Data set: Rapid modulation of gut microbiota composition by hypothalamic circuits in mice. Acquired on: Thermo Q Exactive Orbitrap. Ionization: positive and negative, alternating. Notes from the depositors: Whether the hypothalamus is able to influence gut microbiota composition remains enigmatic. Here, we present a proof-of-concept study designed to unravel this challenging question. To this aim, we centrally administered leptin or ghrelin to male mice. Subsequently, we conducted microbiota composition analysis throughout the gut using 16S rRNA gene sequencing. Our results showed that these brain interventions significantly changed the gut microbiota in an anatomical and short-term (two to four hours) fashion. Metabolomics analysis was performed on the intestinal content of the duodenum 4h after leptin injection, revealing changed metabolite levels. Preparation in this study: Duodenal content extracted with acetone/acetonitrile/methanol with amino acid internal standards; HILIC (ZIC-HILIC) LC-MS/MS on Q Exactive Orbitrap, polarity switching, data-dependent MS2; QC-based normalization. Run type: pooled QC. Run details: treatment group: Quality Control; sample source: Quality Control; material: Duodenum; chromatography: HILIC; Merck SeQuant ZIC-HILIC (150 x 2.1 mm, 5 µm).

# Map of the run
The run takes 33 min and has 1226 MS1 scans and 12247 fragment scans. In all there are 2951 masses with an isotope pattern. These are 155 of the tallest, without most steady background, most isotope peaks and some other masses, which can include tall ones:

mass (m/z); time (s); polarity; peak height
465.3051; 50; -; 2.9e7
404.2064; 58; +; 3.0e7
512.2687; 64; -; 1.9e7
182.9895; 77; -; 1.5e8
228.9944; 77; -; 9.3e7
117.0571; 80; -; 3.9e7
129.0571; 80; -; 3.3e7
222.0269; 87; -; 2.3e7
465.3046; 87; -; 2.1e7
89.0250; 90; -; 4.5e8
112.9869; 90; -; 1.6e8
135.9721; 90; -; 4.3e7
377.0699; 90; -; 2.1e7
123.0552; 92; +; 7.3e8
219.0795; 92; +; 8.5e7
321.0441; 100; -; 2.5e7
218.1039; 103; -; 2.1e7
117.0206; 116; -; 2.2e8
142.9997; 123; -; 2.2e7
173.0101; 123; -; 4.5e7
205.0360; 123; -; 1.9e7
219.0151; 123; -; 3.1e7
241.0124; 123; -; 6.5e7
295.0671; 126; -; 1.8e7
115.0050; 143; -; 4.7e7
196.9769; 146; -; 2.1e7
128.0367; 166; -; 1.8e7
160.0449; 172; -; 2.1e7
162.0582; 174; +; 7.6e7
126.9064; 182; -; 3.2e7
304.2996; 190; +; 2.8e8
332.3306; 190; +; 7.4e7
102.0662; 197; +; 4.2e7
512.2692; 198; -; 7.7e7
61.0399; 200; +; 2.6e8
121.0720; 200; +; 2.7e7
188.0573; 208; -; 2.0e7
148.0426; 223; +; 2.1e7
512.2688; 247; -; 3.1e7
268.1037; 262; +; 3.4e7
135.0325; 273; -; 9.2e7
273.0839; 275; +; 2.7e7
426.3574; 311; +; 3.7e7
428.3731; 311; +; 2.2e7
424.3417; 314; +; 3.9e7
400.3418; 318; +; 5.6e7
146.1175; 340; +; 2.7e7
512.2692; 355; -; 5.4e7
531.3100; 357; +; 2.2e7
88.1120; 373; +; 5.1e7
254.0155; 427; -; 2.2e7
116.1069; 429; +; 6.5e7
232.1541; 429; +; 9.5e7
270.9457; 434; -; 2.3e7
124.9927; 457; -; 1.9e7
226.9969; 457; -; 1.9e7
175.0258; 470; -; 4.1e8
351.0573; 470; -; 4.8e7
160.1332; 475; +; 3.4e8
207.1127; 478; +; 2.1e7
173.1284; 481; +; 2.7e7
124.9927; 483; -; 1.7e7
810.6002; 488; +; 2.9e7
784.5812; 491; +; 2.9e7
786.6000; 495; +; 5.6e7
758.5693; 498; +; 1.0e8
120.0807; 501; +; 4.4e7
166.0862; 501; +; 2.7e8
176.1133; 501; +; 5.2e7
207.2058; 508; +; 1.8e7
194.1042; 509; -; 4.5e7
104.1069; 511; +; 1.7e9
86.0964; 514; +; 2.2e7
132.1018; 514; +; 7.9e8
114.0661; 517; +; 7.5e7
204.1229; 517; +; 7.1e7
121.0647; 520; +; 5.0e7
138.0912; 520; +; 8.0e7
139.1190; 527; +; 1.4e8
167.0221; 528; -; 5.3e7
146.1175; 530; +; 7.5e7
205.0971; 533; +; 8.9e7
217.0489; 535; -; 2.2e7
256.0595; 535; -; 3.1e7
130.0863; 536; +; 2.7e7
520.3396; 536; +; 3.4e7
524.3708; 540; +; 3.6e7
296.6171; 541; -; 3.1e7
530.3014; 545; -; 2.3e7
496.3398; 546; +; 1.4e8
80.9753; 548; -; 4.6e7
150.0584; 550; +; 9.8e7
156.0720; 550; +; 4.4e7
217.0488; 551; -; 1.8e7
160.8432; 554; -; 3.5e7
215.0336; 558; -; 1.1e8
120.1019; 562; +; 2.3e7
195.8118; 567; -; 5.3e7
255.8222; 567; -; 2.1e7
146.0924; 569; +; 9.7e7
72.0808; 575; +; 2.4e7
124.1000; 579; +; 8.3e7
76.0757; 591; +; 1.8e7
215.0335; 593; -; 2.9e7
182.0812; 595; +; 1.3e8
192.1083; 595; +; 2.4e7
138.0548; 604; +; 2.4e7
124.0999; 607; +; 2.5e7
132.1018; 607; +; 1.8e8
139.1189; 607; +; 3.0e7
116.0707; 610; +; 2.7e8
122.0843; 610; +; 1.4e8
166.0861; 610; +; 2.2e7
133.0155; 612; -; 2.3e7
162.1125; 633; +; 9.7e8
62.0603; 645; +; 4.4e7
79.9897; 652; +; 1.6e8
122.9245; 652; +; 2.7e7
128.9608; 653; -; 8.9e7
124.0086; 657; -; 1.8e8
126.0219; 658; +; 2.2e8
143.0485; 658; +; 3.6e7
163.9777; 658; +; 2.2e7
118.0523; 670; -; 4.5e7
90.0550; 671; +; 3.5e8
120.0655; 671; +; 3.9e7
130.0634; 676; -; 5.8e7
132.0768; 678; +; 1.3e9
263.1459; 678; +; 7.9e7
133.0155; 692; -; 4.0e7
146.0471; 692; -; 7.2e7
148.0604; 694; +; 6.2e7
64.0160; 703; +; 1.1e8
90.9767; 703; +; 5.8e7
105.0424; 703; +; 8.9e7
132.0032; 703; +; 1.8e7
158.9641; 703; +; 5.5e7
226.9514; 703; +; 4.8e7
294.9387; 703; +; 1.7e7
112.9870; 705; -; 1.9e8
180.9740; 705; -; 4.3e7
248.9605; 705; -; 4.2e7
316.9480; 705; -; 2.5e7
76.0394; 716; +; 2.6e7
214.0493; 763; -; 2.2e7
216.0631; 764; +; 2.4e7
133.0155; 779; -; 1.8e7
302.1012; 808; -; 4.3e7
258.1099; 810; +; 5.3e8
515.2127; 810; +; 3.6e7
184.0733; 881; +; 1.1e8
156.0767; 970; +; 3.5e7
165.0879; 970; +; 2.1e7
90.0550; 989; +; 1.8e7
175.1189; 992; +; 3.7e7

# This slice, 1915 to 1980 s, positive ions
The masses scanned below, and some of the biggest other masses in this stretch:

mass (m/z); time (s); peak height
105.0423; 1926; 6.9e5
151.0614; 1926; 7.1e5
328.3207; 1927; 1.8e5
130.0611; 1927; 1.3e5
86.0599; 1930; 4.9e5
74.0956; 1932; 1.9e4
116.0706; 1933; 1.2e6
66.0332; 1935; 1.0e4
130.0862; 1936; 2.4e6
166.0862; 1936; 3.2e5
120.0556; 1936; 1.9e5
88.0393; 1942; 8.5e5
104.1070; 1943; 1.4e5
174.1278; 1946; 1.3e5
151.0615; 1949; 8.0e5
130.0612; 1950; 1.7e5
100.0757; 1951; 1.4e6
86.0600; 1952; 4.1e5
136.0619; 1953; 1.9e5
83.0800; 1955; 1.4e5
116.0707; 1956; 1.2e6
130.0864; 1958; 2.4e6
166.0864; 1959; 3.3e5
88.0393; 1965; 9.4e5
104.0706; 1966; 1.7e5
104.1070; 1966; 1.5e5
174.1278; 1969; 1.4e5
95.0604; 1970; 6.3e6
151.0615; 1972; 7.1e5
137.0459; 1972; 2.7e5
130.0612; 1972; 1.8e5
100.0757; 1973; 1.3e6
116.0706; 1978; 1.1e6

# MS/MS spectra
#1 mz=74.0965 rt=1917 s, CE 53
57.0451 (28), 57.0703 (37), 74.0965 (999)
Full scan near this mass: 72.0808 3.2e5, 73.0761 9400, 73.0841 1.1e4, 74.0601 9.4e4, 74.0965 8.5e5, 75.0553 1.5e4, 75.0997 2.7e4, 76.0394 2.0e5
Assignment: Composition C4H12N+; not identified further. A better scan would help confirm this.
Fragment ions: 57.0703: C4H9+ | 74.0965: C4H12N+ (precursor)

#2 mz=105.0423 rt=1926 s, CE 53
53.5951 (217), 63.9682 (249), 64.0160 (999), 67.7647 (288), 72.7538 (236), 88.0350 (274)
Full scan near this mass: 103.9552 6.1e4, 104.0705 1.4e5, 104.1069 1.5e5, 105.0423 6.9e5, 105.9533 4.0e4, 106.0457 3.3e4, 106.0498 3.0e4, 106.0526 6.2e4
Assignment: Tentative composition C4H6N2Na+. A better scan would help confirm this. Some main peaks are unassigned, so the spectrum may be mixed.

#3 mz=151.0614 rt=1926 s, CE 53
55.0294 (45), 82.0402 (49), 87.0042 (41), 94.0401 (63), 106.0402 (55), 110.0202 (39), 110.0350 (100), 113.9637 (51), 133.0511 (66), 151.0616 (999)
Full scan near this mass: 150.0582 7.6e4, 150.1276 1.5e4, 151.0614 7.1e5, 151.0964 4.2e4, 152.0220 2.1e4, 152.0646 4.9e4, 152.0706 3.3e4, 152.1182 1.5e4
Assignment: Composition C6H7N4O+; not identified further.
Fragment ions: 55.0294: C2H3N2+ | 82.0402: C3H4N3+ | 94.0401: C4H4N3+ | 106.0402: C5H4N3+ | 110.0350: C4H4N3O+ | 133.0511: C6H5N4+ | 151.0616: C6H7N4O+ (precursor)

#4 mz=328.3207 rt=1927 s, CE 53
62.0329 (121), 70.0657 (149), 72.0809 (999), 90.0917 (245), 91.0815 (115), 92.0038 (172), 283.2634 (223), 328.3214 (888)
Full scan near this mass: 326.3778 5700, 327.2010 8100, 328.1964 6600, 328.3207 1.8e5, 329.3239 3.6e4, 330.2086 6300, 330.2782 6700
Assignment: C20H42NO2+; most likely C20H41NO2 as [M+H]+. No structure assigned.
Fragment ions: 70.0657: C4H8N+ | 72.0809: C4H10N+ | 90.0917: C4H12NO+ | 283.2634: C18H35O2+ | 328.3214: C20H42NO2+ (precursor)
Possible structures for C20H41NO2 [M+H]+ (probability): 2-(dimethylamino)ethyl hexadecanoate, CCCCCCCCCCCCCCCC(=O)OCCN(C)C, p=0.16 | 1-(dimethylamino)ethyl hexadecanoate, CCCCCCCCCCCCCCCC(=O)OC(C)N(C)C, p=0.09 | something else, p=0.75

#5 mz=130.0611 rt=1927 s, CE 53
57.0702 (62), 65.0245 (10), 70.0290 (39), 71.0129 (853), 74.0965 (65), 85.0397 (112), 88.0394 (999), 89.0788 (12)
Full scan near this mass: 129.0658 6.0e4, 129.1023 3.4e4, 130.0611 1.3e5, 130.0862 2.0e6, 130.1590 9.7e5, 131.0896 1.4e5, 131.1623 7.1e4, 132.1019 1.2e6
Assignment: C4H8N3O2+; most likely C4H7N3O2 as [M+H]+. No structure assigned.
Fragment ions: 71.0129: C3H3O2+ | 85.0397: C3H5N2O+ | 88.0394: C3H6NO2+

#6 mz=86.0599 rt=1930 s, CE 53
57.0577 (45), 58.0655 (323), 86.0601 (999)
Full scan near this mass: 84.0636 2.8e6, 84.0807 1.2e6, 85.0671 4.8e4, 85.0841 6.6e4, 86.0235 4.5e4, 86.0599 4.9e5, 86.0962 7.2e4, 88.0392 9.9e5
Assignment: Composition C4H8NO+; not identified further.
Fragment ions: 58.0655: C3H8N+ | 86.0601: C4H8NO+ (precursor)

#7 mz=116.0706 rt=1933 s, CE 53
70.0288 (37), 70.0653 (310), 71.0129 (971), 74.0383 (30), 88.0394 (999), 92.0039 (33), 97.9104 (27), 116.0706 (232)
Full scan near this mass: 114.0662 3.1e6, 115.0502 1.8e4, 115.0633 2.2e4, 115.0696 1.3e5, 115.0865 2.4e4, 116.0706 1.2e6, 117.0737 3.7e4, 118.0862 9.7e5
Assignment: C5H10NO2+; most likely C5H9NO2 as [M+H]+. No structure assigned.
Fragment ions: 70.0653: C4H8N+ | 71.0129: C3H3O2+ | 88.0394: C3H6NO2+ | 116.0706: C5H10NO2+ (precursor)

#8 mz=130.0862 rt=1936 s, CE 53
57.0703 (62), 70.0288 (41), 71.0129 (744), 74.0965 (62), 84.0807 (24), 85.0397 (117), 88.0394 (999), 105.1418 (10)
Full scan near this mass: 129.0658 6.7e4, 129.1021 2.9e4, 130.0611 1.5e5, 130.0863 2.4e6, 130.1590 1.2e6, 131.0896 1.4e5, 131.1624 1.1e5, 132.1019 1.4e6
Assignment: C6H12NO2+; most likely C6H11NO2 as [M+H]+. No structure assigned.
Fragment ions: 57.0703: C4H9+ | 70.0288: C3H4NO+ | 71.0129: C3H3O2+ | 74.0965: C4H12N+ | 88.0394: C3H6NO2+
Possible structures for C6H11NO2 [M+H]+ (probability): CC(C)NC(=O)C=CO (in silico), p=0.09 | 3-propoxyprop-2-enamide, CCCOC=CC(N)=O, p=0.03 | 3-hydroxy-N-propylprop-2-enamide, CCCNC(=O)C=CO, p=0.03 | something else, p=0.85

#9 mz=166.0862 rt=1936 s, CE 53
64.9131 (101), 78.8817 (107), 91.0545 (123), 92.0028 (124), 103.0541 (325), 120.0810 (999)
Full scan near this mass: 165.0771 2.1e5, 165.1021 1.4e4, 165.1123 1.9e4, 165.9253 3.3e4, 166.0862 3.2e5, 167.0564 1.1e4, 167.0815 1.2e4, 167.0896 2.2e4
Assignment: [M+H]+ of C9H11NO2: Phenylalanine, NC(Cc1ccccc1)C(=O)O.
Fragment ions: 91.0545: C7H7+ benzyl/tropylium | 103.0541: C8H7+ | 120.0810: C8H10N+ phenylalanine immonium
Possible structures for C9H11NO2 [M+H]+ (probability): Phenylalanine, NC(Cc1ccccc1)C(=O)O, p=0.92 | something else, p=0.08

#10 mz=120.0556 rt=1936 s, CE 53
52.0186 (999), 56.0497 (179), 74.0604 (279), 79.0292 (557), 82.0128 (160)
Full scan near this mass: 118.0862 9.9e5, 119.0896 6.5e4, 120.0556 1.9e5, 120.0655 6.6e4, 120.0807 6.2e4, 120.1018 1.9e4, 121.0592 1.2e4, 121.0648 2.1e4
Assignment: Composition C6H6N3+; not identified further.
Fragment ions: 52.0186: C3H2N+ | 79.0292: C4H3N2+

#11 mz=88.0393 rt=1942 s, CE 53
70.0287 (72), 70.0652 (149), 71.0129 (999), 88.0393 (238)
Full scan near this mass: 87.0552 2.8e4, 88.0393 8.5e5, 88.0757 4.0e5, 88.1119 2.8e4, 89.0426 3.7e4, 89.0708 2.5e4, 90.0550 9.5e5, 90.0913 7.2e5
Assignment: Composition C3H6NO2+; not identified further.
Fragment ions: 70.0287: C3H4NO+ | 71.0129: C3H3O2+ | 88.0393: C3H6NO2+ (precursor)

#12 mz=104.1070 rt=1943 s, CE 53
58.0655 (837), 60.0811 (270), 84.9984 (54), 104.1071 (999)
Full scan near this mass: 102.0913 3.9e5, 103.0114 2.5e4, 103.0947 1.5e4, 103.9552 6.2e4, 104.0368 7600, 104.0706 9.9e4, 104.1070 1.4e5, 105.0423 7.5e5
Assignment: Composition C5H14NO+; not identified further. Likely class: Organonitrogen compounds.
Fragment ions: 58.0655: C3H8N+ | 60.0811: C3H10N+ | 104.1071: C5H14NO+ (precursor)

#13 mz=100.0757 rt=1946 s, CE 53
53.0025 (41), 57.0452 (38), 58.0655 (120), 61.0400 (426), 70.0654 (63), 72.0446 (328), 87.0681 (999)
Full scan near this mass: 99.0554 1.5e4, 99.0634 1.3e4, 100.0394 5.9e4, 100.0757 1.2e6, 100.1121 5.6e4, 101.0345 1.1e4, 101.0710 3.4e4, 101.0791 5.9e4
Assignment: Composition C5H10NO+; not identified further.
Fragment ions: 53.0025: C3HO+ | 58.0655: C3H8N+ | 70.0654: C4H8N+ | 72.0446: C3H6NO+

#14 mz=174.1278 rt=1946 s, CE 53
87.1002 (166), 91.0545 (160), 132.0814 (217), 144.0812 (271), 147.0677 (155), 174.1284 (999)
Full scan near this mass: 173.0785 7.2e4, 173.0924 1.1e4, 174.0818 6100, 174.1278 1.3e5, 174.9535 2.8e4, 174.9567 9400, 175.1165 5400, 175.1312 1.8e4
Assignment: Composition C12H16N+; not identified further.
Fragment ions: 91.0545: C7H7+ | 132.0814: C9H10N+ | 144.0812: C10H10N+ | 174.1284: C12H16N+ (precursor)
Possible structures for C12H15N [M+H]+ (probability): 2,2,4-Trimethyl-1,2-dihydroquinoline, CC1=CC(C)(C)Nc2ccccc21, p=0.34 | 1-phenyl-N-prop-1-enylpropan-1-imine, CC=CN=C(CC)c1ccccc1, p=0.04 | something else, p=0.62

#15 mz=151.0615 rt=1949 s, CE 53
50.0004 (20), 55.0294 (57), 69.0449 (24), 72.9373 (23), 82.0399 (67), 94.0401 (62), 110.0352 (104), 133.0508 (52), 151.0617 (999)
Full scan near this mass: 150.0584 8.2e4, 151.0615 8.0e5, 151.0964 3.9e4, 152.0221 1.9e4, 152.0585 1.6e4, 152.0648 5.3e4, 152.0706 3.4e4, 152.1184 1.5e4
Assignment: Composition C6H7N4O+; not identified further.
Fragment ions: 55.0294: C2H3N2+ | 69.0449: C3H5N2+ | 82.0399: C3H4N3+ | 94.0401: C4H4N3+ | 110.0352: C4H4N3O+ | 133.0508: C6H5N4+ | 151.0617: C6H7N4O+ (precursor)

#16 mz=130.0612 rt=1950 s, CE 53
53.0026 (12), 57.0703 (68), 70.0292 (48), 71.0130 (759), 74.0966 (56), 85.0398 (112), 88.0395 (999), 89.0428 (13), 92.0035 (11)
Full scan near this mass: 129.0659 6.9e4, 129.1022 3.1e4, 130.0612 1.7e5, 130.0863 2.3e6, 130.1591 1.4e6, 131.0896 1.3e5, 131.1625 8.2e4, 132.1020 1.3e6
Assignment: C4H8N3O2+; most likely C4H7N3O2 as [M+H]+. No structure assigned.
Fragment ions: 70.0292: C3H4NO+ | 71.0130: C3H3O2+ | 85.0398: C3H5N2O+ | 88.0395: C3H6NO2+

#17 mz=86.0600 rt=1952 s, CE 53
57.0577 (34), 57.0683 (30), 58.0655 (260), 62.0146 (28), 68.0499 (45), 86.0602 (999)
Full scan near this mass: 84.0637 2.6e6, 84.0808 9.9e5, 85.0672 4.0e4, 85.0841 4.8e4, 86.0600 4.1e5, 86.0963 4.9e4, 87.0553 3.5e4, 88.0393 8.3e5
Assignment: C4H8NO+; most likely C4H7NO as [M+H]+. No structure assigned.
Fragment ions: 58.0655: C3H8N+ | 68.0499: C4H6N+ | 86.0602: C4H8NO+ (precursor)

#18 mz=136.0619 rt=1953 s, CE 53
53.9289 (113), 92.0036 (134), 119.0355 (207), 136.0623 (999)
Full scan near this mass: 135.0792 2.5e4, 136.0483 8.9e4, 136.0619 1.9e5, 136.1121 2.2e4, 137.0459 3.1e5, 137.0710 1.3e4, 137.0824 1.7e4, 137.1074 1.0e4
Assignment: Composition C5H6N5+; not identified further.

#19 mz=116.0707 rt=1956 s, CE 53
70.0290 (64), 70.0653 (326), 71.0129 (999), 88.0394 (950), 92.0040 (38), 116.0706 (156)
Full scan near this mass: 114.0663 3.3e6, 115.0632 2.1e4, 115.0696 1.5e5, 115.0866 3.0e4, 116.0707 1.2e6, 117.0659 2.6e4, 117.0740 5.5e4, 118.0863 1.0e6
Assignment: C5H10NO2+; most likely C5H9NO2 as [M+H]+. No structure assigned.
Fragment ions: 70.0290: C3H4NO+ | 70.0653: C4H8N+ | 71.0129: C3H3O2+ | 88.0394: C3H6NO2+ | 116.0706: C5H10NO2+ (precursor)

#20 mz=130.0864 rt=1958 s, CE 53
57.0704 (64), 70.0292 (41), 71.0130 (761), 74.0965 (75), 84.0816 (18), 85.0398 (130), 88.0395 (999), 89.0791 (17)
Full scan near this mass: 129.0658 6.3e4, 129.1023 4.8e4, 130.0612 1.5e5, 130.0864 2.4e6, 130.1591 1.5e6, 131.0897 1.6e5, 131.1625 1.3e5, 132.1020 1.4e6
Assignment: C6H12NO2+; most likely C6H11NO2 as [M+H]+. No structure assigned.
Fragment ions: 57.0704: C4H9+ | 70.0292: C3H4NO+ | 71.0130: C3H3O2+ | 74.0965: C4H12N+ | 88.0395: C3H6NO2+
Possible structures for C6H11NO2 [M+H]+ (probability): CC(C)NC(=O)C=CO (in silico), p=0.09 | 3-propoxyprop-2-enamide, CCCOC=CC(N)=O, p=0.03 | 3-hydroxy-N-propylprop-2-enamide, CCCNC(=O)C=CO, p=0.03 | something else, p=0.85

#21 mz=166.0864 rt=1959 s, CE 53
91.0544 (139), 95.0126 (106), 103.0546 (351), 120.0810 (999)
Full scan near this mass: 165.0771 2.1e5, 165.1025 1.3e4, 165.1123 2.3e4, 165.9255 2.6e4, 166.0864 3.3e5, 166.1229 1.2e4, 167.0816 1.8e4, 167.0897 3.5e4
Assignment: [M+H]+ of C9H11NO2: Phenylalanine, NC(Cc1ccccc1)C(=O)O.
Fragment ions: 91.0544: C7H7+ benzyl/tropylium | 95.0126: C5H3O2+ | 103.0546: C8H7+ | 120.0810: C8H10N+ phenylalanine immonium
Possible structures for C9H11NO2 [M+H]+ (probability): Phenylalanine, NC(Cc1ccccc1)C(=O)O, p=0.94 | something else, p=0.06

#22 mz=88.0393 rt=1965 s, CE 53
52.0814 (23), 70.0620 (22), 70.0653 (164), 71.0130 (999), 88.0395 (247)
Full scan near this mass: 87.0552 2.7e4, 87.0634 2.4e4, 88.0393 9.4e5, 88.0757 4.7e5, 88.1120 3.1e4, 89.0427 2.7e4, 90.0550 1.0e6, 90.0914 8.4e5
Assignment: Composition C3H6NO2+; not identified further.
Fragment ions: 71.0130: C3H3O2+ | 88.0395: C3H6NO2+ (precursor)

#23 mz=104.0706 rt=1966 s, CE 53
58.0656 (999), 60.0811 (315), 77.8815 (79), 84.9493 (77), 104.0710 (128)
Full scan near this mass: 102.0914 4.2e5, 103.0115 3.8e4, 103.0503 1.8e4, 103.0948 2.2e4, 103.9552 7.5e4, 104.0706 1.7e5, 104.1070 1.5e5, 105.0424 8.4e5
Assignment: C4H10NO2+; most likely C4H9NO2 as [M+H]+. No structure assigned. Likely class: Carboxylic acids and derivatives. The spectrum may be mixed.
Fragment ions: 58.0656: C3H8N+ | 60.0811: C3H10N+ | 104.0710: C4H10NO2+ (precursor)

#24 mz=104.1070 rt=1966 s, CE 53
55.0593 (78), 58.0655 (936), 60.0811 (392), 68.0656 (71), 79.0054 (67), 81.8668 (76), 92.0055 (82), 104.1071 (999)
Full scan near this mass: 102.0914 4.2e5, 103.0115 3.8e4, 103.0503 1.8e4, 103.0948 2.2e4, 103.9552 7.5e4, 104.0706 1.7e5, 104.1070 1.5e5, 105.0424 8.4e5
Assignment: Composition C5H14NO+; not identified further.
Fragment ions: 58.0655: C3H8N+ | 60.0811: C3H10N+ | 104.1071: C5H14NO+ (precursor)

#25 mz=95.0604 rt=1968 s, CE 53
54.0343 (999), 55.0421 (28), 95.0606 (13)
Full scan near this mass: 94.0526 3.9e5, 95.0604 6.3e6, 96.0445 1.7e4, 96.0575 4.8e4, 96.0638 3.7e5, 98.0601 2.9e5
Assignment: Composition C5H7N2+; not identified further.
Fragment ions: 54.0343: C3H4N+ | 95.0606: C5H7N2+ (precursor)

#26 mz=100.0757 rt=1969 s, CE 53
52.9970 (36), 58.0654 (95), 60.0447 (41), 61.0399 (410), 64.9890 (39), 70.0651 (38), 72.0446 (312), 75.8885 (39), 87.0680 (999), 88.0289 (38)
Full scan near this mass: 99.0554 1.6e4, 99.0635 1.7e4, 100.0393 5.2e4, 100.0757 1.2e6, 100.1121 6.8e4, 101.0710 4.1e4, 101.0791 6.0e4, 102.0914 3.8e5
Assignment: Composition C5H10NO+; not identified further.
Fragment ions: 58.0654: C3H8N+ | 60.0447: C2H6NO+ | 72.0446: C3H6NO+

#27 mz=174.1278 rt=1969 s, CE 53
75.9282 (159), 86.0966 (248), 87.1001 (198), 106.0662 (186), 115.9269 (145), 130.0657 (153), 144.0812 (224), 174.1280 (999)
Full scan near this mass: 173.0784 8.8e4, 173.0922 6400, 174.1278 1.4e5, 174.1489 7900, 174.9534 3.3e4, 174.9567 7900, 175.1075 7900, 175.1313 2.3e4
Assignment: Composition C12H16N+; not identified further.
Fragment ions: 86.0966: C5H12N+ | 106.0662: C7H8N+ | 130.0657: C9H8N+ | 144.0812: C10H10N+ | 174.1280: C12H16N+ (precursor)

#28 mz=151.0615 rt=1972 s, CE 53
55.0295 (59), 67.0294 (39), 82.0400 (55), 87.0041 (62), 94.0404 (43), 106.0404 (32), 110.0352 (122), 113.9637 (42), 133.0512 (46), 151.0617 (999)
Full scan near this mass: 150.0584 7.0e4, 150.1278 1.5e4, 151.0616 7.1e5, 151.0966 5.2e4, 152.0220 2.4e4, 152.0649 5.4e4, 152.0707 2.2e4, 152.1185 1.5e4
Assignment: Composition C6H7N4O+; not identified further.
Fragment ions: 55.0295: C2H3N2+ | 67.0294: C3H3N2+ | 82.0400: C3H4N3+ | 94.0404: C4H4N3+ | 106.0404: C5H4N3+ | 110.0352: C4H4N3O+ | 133.0512: C6H5N4+ | 151.0617: C6H7N4O+ (precursor)

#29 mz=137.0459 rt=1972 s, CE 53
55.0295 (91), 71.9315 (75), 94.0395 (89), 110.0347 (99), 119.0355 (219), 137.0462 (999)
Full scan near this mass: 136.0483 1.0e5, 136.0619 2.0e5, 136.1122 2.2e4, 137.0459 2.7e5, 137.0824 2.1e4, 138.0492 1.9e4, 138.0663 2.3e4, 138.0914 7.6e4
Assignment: C5H5N4O+; most likely C5H4N4O as [M+H]+. No structure assigned.
Fragment ions: 55.0295: C2H3N2+ | 94.0395: C4H4N3+ | 110.0347: C4H4N3O+ | 119.0355: C5H3N4+ | 137.0462: C5H5N4O+ (precursor)
Possible structures for C5H4N4O [M+H]+ (probability): Hypoxanthine, Oc1ncnc2nc[nH]c12, p=0.38 | Allopurinol, Oc1ncnc2n[nH]cc12, p=0.10 | 2-Hydroxypurine, O=c1ncc2[nH]cnc2[nH]1, p=0.05 | something else, p=0.47

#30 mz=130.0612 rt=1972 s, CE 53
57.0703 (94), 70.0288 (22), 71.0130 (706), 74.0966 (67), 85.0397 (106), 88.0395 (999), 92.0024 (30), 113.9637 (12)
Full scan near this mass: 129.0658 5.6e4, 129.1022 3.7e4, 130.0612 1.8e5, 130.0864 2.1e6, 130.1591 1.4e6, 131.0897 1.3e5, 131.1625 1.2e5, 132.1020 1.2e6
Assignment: C4H8N3O2+; most likely C4H7N3O2 as [M+H]+. No structure assigned.
Fragment ions: 71.0130: C3H3O2+ | 85.0397: C3H5N2O+ | 88.0395: C3H6NO2+

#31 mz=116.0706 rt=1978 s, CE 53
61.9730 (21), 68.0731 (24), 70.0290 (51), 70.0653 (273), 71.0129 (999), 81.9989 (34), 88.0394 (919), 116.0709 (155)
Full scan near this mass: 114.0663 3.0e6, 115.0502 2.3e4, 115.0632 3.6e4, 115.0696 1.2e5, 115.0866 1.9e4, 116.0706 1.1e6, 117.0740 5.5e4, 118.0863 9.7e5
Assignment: C5H10NO2+; most likely C5H9NO2 as [M+H]+. No structure assigned.
Fragment ions: 70.0290: C3H4NO+ | 70.0653: C4H8N+ | 71.0129: C3H3O2+ | 88.0394: C3H6NO2+ | 116.0709: C5H10NO2+ (precursor)

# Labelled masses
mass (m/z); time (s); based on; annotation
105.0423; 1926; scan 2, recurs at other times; tentatively C4H6N2Na+ (the spectrum may be mixed) (perhaps background, or a peak's tail)
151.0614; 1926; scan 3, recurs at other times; C6H7N4O+ (perhaps background, or a peak's tail)
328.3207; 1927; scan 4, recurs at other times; probably C20H41NO2 [M+H]+ (perhaps background, or a peak's tail)
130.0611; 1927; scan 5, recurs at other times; probably C4H7N3O2 [M+H]+ (perhaps background, or a peak's tail)
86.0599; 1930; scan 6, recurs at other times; C4H8NO+ (perhaps background, or a peak's tail)
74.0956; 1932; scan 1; probably C4H12N+
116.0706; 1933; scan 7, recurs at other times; probably C5H9NO2 [M+H]+ (perhaps background, or a peak's tail)
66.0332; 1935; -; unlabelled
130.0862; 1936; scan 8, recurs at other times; probably C6H11NO2 [M+H]+ (perhaps background, or a peak's tail)
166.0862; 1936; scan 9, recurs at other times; Phenylalanine, C9H11NO2 [M+H]+ (perhaps background, or a peak's tail)
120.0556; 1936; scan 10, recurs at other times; C6H6N3+ (perhaps background, or a peak's tail)
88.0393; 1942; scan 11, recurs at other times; C3H6NO2+ (perhaps background, or a peak's tail)
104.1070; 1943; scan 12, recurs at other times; C5H14NO+ (perhaps background, or a peak's tail)
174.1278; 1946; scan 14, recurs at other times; C12H16N+ (perhaps background, or a peak's tail)
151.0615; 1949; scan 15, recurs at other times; C6H7N4O+ (perhaps background, or a peak's tail)
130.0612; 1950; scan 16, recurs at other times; probably C4H7N3O2 [M+H]+ (perhaps background, or a peak's tail)
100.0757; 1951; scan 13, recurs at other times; C5H10NO+ (perhaps background, or a peak's tail)
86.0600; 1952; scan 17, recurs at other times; probably C4H7NO [M+H]+ (perhaps background, or a peak's tail)
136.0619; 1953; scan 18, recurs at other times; probably C5H6N5+ (perhaps background, or a peak's tail)
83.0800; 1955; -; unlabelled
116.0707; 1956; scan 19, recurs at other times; probably C5H9NO2 [M+H]+ (perhaps background, or a peak's tail)
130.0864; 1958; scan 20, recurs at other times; probably C6H11NO2 [M+H]+ (perhaps background, or a peak's tail)
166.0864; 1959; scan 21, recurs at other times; Phenylalanine, C9H11NO2 [M+H]+ (perhaps background, or a peak's tail)
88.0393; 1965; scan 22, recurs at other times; C3H6NO2+ (perhaps background, or a peak's tail)
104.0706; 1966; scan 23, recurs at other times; probably C4H9NO2 [M+H]+ (the spectrum may be mixed) (perhaps background, or a peak's tail)
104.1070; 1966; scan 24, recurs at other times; C5H14NO+ (perhaps background, or a peak's tail)
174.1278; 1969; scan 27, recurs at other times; C12H16N+ (perhaps background, or a peak's tail)
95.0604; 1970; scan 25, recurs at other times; C5H7N2+ (perhaps background, or a peak's tail)
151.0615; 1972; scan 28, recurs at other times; C6H7N4O+ (perhaps background, or a peak's tail)
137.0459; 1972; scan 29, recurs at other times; probably C5H4N4O [M+H]+ (perhaps background, or a peak's tail)
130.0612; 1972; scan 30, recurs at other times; probably C4H7N3O2 [M+H]+ (perhaps background, or a peak's tail)
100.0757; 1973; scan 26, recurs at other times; C5H10NO+ (perhaps background, or a peak's tail)
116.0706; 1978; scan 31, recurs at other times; probably C5H9NO2 [M+H]+ (perhaps background, or a peak's tail)